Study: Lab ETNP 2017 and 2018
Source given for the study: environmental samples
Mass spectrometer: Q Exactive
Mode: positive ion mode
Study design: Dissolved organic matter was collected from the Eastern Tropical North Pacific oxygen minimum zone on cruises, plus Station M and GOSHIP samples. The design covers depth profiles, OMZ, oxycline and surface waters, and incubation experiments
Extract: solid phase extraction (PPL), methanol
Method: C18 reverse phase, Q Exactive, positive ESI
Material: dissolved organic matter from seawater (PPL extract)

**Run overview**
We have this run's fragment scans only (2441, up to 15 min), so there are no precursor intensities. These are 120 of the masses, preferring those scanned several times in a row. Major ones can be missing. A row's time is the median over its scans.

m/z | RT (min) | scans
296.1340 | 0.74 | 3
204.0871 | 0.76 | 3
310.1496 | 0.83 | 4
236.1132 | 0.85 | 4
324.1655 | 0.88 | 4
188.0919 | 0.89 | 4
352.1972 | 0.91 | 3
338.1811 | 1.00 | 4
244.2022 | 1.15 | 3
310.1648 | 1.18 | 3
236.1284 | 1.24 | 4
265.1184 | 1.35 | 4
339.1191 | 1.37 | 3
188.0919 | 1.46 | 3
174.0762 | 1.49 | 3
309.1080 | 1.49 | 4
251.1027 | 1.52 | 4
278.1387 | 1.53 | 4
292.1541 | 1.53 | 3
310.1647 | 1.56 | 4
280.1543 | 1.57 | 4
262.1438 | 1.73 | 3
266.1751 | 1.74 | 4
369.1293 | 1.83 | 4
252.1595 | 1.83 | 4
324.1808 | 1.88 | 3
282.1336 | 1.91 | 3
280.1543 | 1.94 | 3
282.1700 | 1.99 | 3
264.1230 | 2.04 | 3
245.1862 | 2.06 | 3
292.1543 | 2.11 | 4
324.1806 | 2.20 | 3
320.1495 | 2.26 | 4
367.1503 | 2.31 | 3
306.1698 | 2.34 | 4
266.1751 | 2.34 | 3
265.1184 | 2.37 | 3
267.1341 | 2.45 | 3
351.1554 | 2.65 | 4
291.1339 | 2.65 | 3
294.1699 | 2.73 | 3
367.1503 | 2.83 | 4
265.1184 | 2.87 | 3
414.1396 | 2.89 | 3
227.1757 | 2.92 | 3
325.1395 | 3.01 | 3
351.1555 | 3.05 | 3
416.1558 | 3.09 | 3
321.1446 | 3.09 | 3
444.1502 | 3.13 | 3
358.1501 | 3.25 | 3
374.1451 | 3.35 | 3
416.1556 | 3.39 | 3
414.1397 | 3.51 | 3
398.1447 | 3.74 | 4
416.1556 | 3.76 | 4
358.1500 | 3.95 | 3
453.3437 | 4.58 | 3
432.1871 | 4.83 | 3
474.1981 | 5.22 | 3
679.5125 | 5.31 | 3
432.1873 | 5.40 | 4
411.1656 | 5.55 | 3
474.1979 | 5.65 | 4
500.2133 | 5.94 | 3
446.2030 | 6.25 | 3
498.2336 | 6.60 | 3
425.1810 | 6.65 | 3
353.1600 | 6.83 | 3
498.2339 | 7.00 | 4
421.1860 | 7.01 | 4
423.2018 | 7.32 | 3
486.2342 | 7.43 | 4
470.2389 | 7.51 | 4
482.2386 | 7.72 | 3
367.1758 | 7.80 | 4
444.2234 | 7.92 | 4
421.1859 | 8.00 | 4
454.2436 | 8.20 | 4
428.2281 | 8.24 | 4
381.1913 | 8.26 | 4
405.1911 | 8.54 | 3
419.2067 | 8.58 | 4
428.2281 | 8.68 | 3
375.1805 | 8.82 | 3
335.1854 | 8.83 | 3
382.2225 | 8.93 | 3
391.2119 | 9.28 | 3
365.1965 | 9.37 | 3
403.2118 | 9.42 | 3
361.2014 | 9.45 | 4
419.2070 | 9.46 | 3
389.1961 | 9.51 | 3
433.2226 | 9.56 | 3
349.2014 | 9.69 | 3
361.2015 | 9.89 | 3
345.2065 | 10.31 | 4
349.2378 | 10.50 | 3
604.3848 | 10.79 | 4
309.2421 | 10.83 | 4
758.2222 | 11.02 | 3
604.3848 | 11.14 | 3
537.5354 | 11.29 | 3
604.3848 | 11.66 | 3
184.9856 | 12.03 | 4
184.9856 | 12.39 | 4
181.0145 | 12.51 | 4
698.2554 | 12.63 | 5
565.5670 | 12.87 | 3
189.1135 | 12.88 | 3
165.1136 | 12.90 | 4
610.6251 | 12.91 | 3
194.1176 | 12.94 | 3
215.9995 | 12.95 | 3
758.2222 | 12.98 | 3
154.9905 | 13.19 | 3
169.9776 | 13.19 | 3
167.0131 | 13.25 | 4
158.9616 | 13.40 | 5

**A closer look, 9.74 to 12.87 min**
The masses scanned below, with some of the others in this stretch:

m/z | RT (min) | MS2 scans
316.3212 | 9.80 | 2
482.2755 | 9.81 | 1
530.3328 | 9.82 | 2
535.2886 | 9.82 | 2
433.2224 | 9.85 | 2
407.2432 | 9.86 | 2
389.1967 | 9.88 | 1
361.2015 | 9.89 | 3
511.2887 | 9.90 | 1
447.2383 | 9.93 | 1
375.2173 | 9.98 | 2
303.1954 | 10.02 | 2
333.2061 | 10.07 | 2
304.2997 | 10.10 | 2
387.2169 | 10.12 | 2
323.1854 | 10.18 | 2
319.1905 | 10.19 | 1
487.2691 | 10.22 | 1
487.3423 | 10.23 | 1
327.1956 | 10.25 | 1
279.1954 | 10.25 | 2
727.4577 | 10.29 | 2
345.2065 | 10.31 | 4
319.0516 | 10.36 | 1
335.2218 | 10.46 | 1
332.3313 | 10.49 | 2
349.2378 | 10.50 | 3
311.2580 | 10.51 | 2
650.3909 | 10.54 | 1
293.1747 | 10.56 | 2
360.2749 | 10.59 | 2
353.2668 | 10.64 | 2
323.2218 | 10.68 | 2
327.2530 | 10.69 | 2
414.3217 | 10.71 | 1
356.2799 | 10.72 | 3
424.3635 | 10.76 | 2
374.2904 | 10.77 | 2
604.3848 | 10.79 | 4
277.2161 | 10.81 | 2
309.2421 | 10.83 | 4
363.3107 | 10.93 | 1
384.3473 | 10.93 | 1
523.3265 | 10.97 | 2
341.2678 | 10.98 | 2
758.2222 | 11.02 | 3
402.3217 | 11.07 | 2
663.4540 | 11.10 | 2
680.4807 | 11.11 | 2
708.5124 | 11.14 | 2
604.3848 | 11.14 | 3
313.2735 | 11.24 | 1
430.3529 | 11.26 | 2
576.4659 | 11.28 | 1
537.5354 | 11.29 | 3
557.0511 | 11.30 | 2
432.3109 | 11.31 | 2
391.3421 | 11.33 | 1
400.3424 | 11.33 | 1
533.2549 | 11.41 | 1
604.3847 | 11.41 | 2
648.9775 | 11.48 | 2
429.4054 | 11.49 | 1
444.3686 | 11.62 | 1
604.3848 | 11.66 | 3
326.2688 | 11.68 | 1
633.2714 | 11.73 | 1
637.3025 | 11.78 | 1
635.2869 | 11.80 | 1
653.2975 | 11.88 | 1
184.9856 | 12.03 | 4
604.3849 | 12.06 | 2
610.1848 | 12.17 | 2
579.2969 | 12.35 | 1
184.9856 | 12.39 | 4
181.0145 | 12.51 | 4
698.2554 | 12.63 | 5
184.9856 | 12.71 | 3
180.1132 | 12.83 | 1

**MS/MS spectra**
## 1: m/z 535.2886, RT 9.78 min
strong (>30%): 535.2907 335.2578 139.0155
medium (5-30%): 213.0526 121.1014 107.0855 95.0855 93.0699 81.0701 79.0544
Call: Ion C27H44NaO9+, likely [M+Na]+ of C27H44O9; structure open. This ion alone may not settle the call.
Fragment ions: m/z 535.2907 C27H44NaO9+ precursor; m/z 335.2578 C21H35O3+; m/z 213.0526 C11H10NaO3+; m/z 121.1014 C9H13+; m/z 107.0855 C8H11+; m/z 95.0855 C7H11+; m/z 93.0699 C7H9+; m/z 81.0701 C6H9+; m/z 79.0544 C6H7+

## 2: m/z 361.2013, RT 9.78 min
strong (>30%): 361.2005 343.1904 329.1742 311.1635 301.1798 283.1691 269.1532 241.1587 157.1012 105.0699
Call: Ion formula C21H29O5+; adduct and structure open.
Fragment ions: m/z 361.2005 C21H29O5+ precursor; m/z 343.1904 C21H27O4+ (H2O lost); m/z 329.1742 C20H25O4+ (CH4O lost); m/z 311.1635 C20H23O3+; m/z 301.1798 C19H25O3+ (C2H4O2 lost); m/z 283.1691 C19H23O2+ (C2H6O3 lost); m/z 269.1532 C18H21O2+ (C3H8O3 lost); m/z 241.1587 C17H21O+ (C4H8O4 lost); m/z 157.1012 C12H13+; m/z 105.0699 C8H9+

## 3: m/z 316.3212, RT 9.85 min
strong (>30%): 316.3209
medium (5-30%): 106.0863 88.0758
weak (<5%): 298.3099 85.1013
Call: Ion formula C19H42NO2+; adduct and structure open.
Fragment ions: m/z 316.3209 C19H42NO2+ precursor; m/z 298.3099 C19H40NO+ (H2O lost); m/z 85.1013 C6H13+

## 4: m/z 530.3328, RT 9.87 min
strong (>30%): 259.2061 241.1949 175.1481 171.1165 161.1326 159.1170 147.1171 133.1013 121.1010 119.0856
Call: Elutes with scan 1, and together they fit one molecule, C27H44O9, as [M+Na]+ there and [M+NH4]+ here. So this ion is probably C27H48NO9+.
Fragment ions: m/z 259.2061 C18H27O+; m/z 241.1949 C18H25+; m/z 175.1481 C13H19+; m/z 171.1165 C13H15+; m/z 161.1326 C12H17+; m/z 159.1170 C12H15+; m/z 147.1171 C11H15+; m/z 133.1013 C10H13+; m/z 121.1010 C9H13+; m/z 119.0856 C9H11+

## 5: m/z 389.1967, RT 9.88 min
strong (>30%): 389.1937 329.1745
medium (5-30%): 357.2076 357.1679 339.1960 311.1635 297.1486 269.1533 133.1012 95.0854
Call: Ion formula C22H29O6+; adduct and structure open.
Fragment ions: m/z 389.1937 C22H29O6+ precursor; m/z 329.1745 C20H25O4+ (C2H4O2 lost); m/z 311.1635 C20H23O3+ (C2H6O3 lost); m/z 297.1486 C19H21O3+ (C3H8O3 lost); m/z 269.1533 C18H21O2+ (C4H8O4 lost); m/z 133.1012 C10H13+; m/z 95.0854 C7H11+

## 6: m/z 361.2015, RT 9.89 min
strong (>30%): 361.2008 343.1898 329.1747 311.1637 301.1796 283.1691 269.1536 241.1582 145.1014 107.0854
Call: Ion formula C21H29O5+; adduct and structure open.
Fragment ions: m/z 361.2008 C21H29O5+ precursor; m/z 343.1898 C21H27O4+ (H2O lost); m/z 329.1747 C20H25O4+ (CH4O lost); m/z 311.1637 C20H23O3+; m/z 301.1796 C19H25O3+ (C2H4O2 lost); m/z 283.1691 C19H23O2+ (C2H6O3 lost); m/z 269.1536 C18H21O2+ (C3H8O3 lost); m/z 241.1582 C17H21O+ (C4H8O4 lost); m/z 145.1014 C11H13+; m/z 107.0854 C8H11+

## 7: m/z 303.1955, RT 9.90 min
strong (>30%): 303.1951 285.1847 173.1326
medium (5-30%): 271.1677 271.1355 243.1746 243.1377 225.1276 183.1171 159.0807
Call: Ion formula C19H27O3+; adduct and structure open.
Fragment ions: m/z 303.1951 C19H27O3+ precursor; m/z 285.1847 C19H25O2+ (H2O lost); m/z 243.1746 C17H23O+ (C2H4O2 lost); m/z 243.1377 C16H19O2+ (C3H8O lost); m/z 225.1276 C16H17O+; m/z 183.1171 C14H15+ (C5H12O3 lost); m/z 173.1326 C13H17+ (C6H10O3 lost); m/z 159.0807 C11H11O+ (C8H16O2 lost)

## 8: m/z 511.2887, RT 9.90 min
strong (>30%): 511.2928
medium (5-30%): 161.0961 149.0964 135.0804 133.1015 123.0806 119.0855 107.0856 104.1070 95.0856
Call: Best ion formula, uncertain: C27H43O9+. This ion alone may not settle the call.
Fragment ions: m/z 511.2928 C27H43O9+ precursor; m/z 161.0961 C11H13O+; m/z 149.0964 C10H13O+; m/z 135.0804 C9H11O+; m/z 133.1015 C10H13+; m/z 123.0806 C8H11O+; m/z 119.0855 C9H11+; m/z 107.0856 C8H11+; m/z 95.0856 C7H11+

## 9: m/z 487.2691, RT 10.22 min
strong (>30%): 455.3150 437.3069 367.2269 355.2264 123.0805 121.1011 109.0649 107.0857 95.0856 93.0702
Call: Mass differences fit C5H8O4 to 355.2264. By mass alone: 123.0805 C8H11O+, 121.1011 C9H13+, 109.0649 C7H9O+, 107.0857 C8H11+, 95.0856 C7H11+, 93.0702 C7H9+.

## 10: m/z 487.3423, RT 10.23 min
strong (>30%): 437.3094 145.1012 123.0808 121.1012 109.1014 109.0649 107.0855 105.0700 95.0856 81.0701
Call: Ion C30H47O5+, likely [M+H]+ of C30H46O5; structure open.
Fragment ions: m/z 145.1012 C11H13+; m/z 123.0808 C8H11O+; m/z 121.1012 C9H13+; m/z 109.1014 C8H13+; m/z 109.0649 C7H9O+; m/z 107.0855 C8H11+; m/z 105.0700 C8H9+; m/z 95.0856 C7H11+; m/z 81.0701 C6H9+

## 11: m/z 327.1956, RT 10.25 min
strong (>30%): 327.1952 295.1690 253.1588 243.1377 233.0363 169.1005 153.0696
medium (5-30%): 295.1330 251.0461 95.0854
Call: Ion formula C21H27O3+; adduct and structure open.
Fragment ions: m/z 327.1952 C21H27O3+ precursor; m/z 295.1690 C20H23O2+ (CH4O lost); m/z 253.1588 C18H21O+ (C3H6O2 lost); m/z 243.1377 C16H19O2+ (C5H8O lost); m/z 169.1005 C13H13+ (C8H14O3 lost); m/z 153.0696 C12H9+ (C9H18O3 lost); m/z 95.0854 C7H11+

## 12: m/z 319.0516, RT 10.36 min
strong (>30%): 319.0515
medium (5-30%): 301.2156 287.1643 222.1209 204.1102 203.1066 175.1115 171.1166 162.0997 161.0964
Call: Unassigned.

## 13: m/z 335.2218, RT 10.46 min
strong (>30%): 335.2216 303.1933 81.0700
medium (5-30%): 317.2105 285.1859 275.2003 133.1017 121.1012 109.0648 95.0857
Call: Ion C20H31O4+, likely [M+H]+ of C20H30O4; structure open.
Fragment ions: m/z 335.2216 C20H31O4+ precursor; m/z 317.2105 C20H29O3+ (H2O lost); m/z 285.1859 C19H25O2+; m/z 275.2003 C18H27O2+ (C2H4O2 lost); m/z 133.1017 C10H13+; m/z 121.1012 C9H13+; m/z 109.0648 C7H9O+; m/z 95.0857 C7H11+; m/z 81.0700 C6H9+

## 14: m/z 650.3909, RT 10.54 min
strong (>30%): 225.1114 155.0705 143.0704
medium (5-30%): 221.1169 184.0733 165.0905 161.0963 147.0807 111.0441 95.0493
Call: Best ion formula, uncertain: C35H56NO10+.
Fragment ions: m/z 225.1114 C12H17O4+; m/z 221.1169 C13H17O3+; m/z 165.0905 C10H13O2+; m/z 161.0963 C11H13O+; m/z 155.0705 C8H11O3+; m/z 147.0807 C10H11O+; m/z 143.0704 C7H11O3+; m/z 111.0441 C6H7O2+; m/z 95.0493 C6H7O+

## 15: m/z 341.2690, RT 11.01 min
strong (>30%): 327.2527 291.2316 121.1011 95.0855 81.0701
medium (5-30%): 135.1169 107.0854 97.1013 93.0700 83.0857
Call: Ion C20H37O4+, likely [M+H]+ of C20H36O4; structure open.
Fragment ions: m/z 327.2527 C19H35O4+ (CH2 lost); m/z 291.2316 C19H31O2+; m/z 135.1169 C10H15+; m/z 121.1011 C9H13+; m/z 107.0854 C8H11+; m/z 97.1013 C7H13+; m/z 95.0855 C7H11+; m/z 93.0700 C7H9+; m/z 83.0857 C6H11+; m/z 81.0701 C6H9+

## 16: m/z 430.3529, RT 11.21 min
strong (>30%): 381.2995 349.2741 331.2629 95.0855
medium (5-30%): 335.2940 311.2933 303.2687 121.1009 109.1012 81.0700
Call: Ion C24H48NO5+, likely [M+NH4]+ of C24H44O5; structure open.
Fragment ions: m/z 381.2995 C23H41O4+; m/z 349.2741 C22H37O3+; m/z 335.2940 C22H39O2+; m/z 331.2629 C22H35O2+; m/z 311.2933 C20H39O2+ (C4H9NO3 lost); m/z 303.2687 C21H35O+; m/z 121.1009 C9H13+; m/z 109.1012 C8H13+; m/z 95.0855 C7H11+; m/z 81.0700 C6H9+

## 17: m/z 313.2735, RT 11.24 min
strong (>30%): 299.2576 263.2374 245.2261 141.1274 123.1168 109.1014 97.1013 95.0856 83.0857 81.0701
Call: Ion formula C19H37O3+; adduct and structure open. Class: Fatty Acyls.
Fragment ions: m/z 299.2576 C18H35O3+ (CH2 lost); m/z 263.2374 C18H31O+; m/z 245.2261 C18H29+; m/z 141.1274 C9H17O+ (C10H20O2 lost); m/z 123.1168 C9H15+ (C10H22O3 lost); m/z 109.1014 C8H13+; m/z 97.1013 C7H13+; m/z 95.0856 C7H11+; m/z 83.0857 C6H11+; m/z 81.0701 C6H9+

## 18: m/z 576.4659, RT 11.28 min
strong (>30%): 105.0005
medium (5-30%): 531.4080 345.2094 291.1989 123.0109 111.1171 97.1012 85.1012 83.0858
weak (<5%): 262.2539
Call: Ion C32H66NO5S+, likely [M+NH4]+ of C32H62O5S; structure open.
Fragment ions: m/z 531.4080 C30H59O5S+ (C2H7N lost); m/z 291.1989 C15H31O3S+; m/z 262.2539 C18H32N+; m/z 123.0109 C3H7O3S+; m/z 111.1171 C8H15+; m/z 105.0005 C3H5O2S+; m/z 97.1012 C7H13+; m/z 85.1012 C6H13+; m/z 83.0858 C6H11+

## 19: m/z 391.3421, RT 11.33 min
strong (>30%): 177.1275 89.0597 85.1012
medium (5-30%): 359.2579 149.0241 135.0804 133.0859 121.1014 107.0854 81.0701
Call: Ion C22H47O5+, likely [M+H]+ of C22H46O5; structure open. Class: Organooxygen compounds.
Candidates for C22H46O5 [M+H]+, with the chance of each: 2-[2-[2-(2-tetradecoxyethoxy)ethoxy]ethoxy]ethanol, CCCCCCCCCCCCCCOCCOCCOCCOCCO, p=0.37; other, p=0.63
Fragment ions: m/z 177.1275 C12H17O+; m/z 135.0804 C9H11O+; m/z 121.1014 C9H13+; m/z 107.0854 C8H11+; m/z 85.1012 C6H13+; m/z 81.0701 C6H9+

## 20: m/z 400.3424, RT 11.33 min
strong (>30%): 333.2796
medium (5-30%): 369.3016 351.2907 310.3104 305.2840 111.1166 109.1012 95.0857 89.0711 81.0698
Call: Ion formula C23H46NO4+; adduct and structure open.
Fragment ions: m/z 369.3016 C22H41O4+ (CH5N lost); m/z 351.2907 C22H39O3+; m/z 333.2796 C22H37O2+; m/z 310.3104 C20H40NO+ (C3H6O3 lost); m/z 305.2840 C21H37O+; m/z 111.1166 C8H15+; m/z 109.1012 C8H13+; m/z 95.0857 C7H11+; m/z 81.0698 C6H9+

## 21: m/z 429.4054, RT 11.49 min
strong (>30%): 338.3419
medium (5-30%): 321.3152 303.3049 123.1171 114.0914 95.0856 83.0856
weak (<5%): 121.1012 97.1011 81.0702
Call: Ion formula C25H53N2O3+; adduct and structure open.
Fragment ions: m/z 338.3419 C22H44NO+ (C3H9NO2 lost); m/z 321.3152 C22H41O+; m/z 303.3049 C22H39+; m/z 123.1171 C9H15+; m/z 121.1012 C9H13+; m/z 114.0914 C6H12NO+; m/z 97.1011 C7H13+; m/z 95.0856 C7H11+; m/z 83.0856 C6H11+; m/z 81.0702 C6H9+

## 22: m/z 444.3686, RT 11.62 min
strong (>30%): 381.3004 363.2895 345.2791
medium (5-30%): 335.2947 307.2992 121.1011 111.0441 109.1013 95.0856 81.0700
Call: Ion formula C25H50NO5+; adduct and structure open.
Fragment ions: m/z 381.3004 C23H41O4+; m/z 363.2895 C23H39O3+; m/z 345.2791 C23H37O2+; m/z 335.2947 C22H39O2+; m/z 307.2992 C21H39O+ (C4H11NO4 lost); m/z 121.1011 C9H13+; m/z 111.0441 C6H7O2+; m/z 109.1013 C8H13+; m/z 95.0856 C7H11+; m/z 81.0700 C6H9+

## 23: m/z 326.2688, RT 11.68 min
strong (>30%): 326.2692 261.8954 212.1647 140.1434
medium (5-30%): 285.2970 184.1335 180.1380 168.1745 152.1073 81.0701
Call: Ion formula C19H36NO3+; adduct and structure open.
Fragment ions: m/z 326.2692 C19H36NO3+ precursor; m/z 212.1647 C12H22NO2+ (C7H14O lost); m/z 184.1335 C10H18NO2+ (C9H18O lost); m/z 180.1380 C11H18NO+ (C8H18O2 lost); m/z 168.1745 C11H22N+ (C8H14O3 lost); m/z 152.1073 C9H14NO+ (C10H22O2 lost); m/z 140.1434 C9H18N+ (C10H18O3 lost); m/z 81.0701 C6H9+

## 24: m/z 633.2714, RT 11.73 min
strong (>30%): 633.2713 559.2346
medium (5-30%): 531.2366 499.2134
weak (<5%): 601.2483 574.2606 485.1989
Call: Ion C37H37N4O6+, likely [M+H]+ of C37H36N4O6; structure open. Class: Tetrapyrroles and derivatives.
Fragment ions: m/z 633.2713 C37H37N4O6+ precursor; m/z 559.2346 C34H31N4O4+ (C3H6O2 lost)

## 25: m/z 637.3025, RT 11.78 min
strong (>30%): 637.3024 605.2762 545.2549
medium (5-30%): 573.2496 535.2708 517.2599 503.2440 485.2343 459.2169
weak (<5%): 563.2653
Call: Ion C37H41N4O6+, likely [M+H]+ of C37H40N4O6; structure open. Class: Tetrapyrroles and derivatives.
Candidates for C37H40N4O6 [M+H]+, with the chance of each: C=Cc1c(C)c2cc3nc(c(CC(=O)OC)c4nc(cc5[nH]c(cc1[nH]2)c(C)c5CC)C(C)=C4C(=O)OC)C(=CCC(=O)OC)C3C, p=0.26; C=Cc1c(C)c2cc3nc(c(CCC(=O)OC)c4nc(cc5[nH]c(cc1[nH]2)c(C)c5CC)C(C)=C4C(=O)OC)C(CCC(=O)O)=C3C, p=0.03; other, p=0.71
Fragment ions: m/z 637.3024 C37H41N4O6+ precursor; m/z 605.2762 C36H37N4O5+ (CH4O lost); m/z 573.2496 C35H33N4O4+; m/z 563.2653 C34H35N4O4+ (C3H6O2 lost); m/z 545.2549 C34H33N4O3+ (C3H8O3 lost); m/z 535.2708 C33H35N4O3+ (C4H6O3 lost)

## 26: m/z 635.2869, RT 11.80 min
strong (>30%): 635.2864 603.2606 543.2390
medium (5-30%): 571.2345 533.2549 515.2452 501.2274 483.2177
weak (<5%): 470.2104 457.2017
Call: Ion C37H39N4O6+, likely [M+H]+ of C37H38N4O6; structure open. Class: Tetrapyrroles and derivatives.
Candidates for C37H38N4O6 [M+H]+, with the chance of each: C=Cc1c(C)c2cc3[nH]c(cc4nc(c(CC(=O)OC)c5nc(cc1[nH]2)C(C)=C5C(=O)OC)C(CCC(=O)OC)=C4C)c(C)c3C=C, p=0.27; other, p=0.73
Fragment ions: m/z 635.2864 C37H39N4O6+ precursor; m/z 603.2606 C36H35N4O5+ (CH4O lost); m/z 571.2345 C35H31N4O4+; m/z 543.2390 C34H31N4O3+ (C3H8O3 lost); m/z 533.2549 C33H33N4O3+ (C4H6O3 lost); m/z 470.2104 C33H28NO2+ (C4H11N3O4 lost)

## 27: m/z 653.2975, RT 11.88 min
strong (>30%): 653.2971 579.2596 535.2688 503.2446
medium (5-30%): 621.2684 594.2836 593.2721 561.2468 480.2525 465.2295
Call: Ion C37H41N4O7+, likely [M+H]+ of C37H40N4O7; structure open. Class: Tetrapyrroles and derivatives.
Candidates for C37H40N4O7 [M+H]+, with the chance of each: C=Cc1c(C)c2cc3nc(c4c5nc(cc6[nH]c(cc1[nH]2)c(C)c6CC)C(C)=C5C(=O)OC4(OC)C(=O)OC)C(CCC(=O)OC)C3C, p=0.30; C=Cc1c2[nH]c(c1C)C=C1N=C(C(=C(O)C(=O)OC)C3=NC(=CC4=NC(=C2)C(C)=C4CC)C(C)=C3C(=O)OC)C(CCC(=O)OC)C1C, p=0.24; CCC1=C(C=O)c2cc3[nH]c(cc4nc(c5c6[nH]c(cc1n2)c(C)c6C(=O)C5(OC)C(=O)OC)C(CCC(=O)OC)C4C)c(C)c3CC (in silico), p=0.03; other, p=0.43
Fragment ions: m/z 653.2971 C37H41N4O7+ precursor; m/z 621.2684 C36H37N4O6+ (CH4O lost); m/z 579.2596 C34H35N4O5+ (C3H6O2 lost); m/z 480.2525 C32H34NO3+ (C5H7N3O4 lost)

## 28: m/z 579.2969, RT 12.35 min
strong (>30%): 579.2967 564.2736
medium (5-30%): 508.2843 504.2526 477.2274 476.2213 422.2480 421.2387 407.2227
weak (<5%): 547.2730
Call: Ion C35H39N4O4+, likely [M+H]+ of C35H38N4O4; structure open. Class: Tetrapyrroles and derivatives.
Candidates for C35H38N4O4 [M+H]+, with the chance of each: CCC1=C(C)C2=NC1=CC1=C(C)C3=C(O)CC(=C4NC(=C(C)C5=NC(=C2)C(C(C)=O)=C5C)C(C)C4CCC(=O)OC)C3=N1, p=0.13; CCC(O)=C1C2=NC(=C1C)C=C1NC(=C3CC(=O)C4=C(C)C(=CC5=NC(=C2)C(C)=C5CC)N=C34)C(CCC(=O)OC)C1C, p=0.06; other, p=0.81
Fragment ions: m/z 579.2967 C35H39N4O4+ precursor; m/z 564.2736 C34H36N4O4+•; m/z 508.2843 C34H38NO3+ (CHN3O lost); m/z 504.2526 C34H34NO3+ (CH5N3O lost); m/z 477.2274 C30H29N4O2+ (C5H10O2 lost); m/z 476.2213 C32H30NO3+ (C3H9N3O lost); m/z 422.2480 C30H32NO+ (C5H7N3O3 lost)

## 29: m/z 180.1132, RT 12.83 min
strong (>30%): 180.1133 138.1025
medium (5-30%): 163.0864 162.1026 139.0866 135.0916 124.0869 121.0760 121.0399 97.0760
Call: Ion C9H14N3O+, likely [M+H]+ of C9H13N3O; structure open.
Fragment ions: m/z 180.1133 C9H14N3O+ precursor; m/z 163.0864 C9H11N2O+ (NH3 lost); m/z 162.1026 C9H12N3+ (H2O lost); m/z 139.0866 C7H11N2O+ (C2H3N lost); m/z 138.1025 C7H12N3+ (C2H2O lost); m/z 135.0916 C8H11N2+ (CH3NO lost); m/z 124.0869 C6H10N3+ (C3H4O lost); m/z 121.0760 C7H9N2+ (C2H5NO lost); m/z 121.0399 C6H5N2O+ (C3H9N lost); m/z 97.0760 C5H9N2+ (C4H5NO lost)

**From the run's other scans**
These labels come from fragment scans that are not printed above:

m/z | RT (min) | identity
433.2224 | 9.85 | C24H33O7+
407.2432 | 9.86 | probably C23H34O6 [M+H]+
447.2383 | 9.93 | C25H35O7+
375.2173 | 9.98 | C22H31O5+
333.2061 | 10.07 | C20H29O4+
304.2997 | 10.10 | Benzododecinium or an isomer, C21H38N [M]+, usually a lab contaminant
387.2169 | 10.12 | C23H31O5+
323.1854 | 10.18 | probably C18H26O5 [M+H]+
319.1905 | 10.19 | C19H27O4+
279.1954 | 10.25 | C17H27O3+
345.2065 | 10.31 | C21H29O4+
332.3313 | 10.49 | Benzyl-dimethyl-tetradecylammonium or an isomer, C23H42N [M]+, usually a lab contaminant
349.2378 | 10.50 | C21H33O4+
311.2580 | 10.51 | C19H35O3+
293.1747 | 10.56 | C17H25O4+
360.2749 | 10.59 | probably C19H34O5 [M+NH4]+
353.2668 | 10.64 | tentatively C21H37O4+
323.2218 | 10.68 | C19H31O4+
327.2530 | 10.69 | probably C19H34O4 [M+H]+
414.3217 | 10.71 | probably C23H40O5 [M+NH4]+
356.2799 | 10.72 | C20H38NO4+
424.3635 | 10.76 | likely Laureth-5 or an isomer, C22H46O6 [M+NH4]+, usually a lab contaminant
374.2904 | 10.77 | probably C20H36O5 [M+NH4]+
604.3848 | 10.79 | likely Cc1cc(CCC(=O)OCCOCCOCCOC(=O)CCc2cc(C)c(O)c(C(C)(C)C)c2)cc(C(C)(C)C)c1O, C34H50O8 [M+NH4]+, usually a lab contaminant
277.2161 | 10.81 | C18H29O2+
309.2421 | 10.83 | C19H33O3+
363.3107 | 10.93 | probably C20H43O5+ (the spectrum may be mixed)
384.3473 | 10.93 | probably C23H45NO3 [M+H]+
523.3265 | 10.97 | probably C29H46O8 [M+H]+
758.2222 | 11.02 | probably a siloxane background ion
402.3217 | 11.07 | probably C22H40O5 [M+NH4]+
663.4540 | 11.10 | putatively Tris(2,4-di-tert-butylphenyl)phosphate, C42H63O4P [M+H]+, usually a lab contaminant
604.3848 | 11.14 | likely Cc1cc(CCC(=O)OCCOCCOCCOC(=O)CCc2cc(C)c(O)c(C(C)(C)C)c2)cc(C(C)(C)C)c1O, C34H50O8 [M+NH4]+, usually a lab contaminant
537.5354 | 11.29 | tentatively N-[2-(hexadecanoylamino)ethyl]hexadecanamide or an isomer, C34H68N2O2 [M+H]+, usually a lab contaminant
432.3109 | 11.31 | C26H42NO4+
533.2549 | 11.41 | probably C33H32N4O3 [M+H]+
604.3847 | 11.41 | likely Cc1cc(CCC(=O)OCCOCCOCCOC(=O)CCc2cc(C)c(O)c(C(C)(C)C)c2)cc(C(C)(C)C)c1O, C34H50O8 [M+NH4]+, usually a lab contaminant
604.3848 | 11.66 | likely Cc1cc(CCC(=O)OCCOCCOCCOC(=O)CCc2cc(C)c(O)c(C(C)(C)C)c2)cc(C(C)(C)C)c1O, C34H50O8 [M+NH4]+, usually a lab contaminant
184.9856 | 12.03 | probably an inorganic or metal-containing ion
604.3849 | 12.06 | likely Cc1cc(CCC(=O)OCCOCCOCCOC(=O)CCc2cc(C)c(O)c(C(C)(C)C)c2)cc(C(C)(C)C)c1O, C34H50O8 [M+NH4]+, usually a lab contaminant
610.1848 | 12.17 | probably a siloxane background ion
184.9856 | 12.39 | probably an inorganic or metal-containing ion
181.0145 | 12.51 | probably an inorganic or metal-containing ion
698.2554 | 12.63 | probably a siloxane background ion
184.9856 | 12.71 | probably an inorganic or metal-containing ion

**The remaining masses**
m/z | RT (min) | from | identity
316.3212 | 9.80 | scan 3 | C19H42NO2+
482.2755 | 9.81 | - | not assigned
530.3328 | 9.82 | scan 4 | probably C27H44O9 [M+NH4]+
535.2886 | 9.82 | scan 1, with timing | probably [M+Na]+ of the molecule that gives 530.3328 (C27H44O9)
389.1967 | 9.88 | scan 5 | C22H29O6+
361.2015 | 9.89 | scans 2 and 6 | C21H29O5+
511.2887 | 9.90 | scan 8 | tentatively C27H43O9+
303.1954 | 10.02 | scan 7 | C19H27O3+
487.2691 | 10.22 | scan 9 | not assigned
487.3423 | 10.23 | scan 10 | probably C30H46O5 [M+H]+
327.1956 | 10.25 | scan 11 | C21H27O3+
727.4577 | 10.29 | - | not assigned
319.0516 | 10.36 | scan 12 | not assigned
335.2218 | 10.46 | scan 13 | probably C20H30O4 [M+H]+
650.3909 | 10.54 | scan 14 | tentatively C35H56NO10+
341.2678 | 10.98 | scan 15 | probably C20H36O4 [M+H]+
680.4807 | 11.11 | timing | probably [M+NH4]+ of the molecule that gives 663.4540 (putatively Tris(2,4-di-tert-butylphenyl)phosphate), usually a lab contaminant
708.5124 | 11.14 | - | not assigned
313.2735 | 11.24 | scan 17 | C19H37O3+
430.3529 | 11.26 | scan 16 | probably C24H44O5 [M+NH4]+
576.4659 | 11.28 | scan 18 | probably C32H62O5S [M+NH4]+
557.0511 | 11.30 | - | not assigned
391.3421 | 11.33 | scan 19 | probably C22H46O5 [M+H]+
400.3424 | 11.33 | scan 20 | C23H46NO4+
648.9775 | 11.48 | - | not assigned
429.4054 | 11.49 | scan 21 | C25H53N2O3+
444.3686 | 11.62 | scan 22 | C25H50NO5+
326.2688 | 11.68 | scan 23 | C19H36NO3+
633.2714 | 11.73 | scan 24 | probably C37H36N4O6 [M+H]+
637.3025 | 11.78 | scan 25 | probably C37H40N4O6 [M+H]+
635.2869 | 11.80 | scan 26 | probably C37H38N4O6 [M+H]+
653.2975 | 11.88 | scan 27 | probably C37H40N4O7 [M+H]+
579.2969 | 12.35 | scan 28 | probably C35H38N4O4 [M+H]+
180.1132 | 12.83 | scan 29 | probably C9H13N3O [M+H]+

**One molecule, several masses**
- At 9.82 min, 2 masses probably come from one molecule, C27H44O9: 530.3328 [M+NH4]+ and 535.2886 [M+Na]+.
- At 11.10 min, 2 masses probably come from one molecule, putatively Tris(2,4-di-tert-butylphenyl)phosphate (C42H63O4P), usually a lab contaminant: 663.4540 [M+H]+ and 680.4807 [M+NH4]+.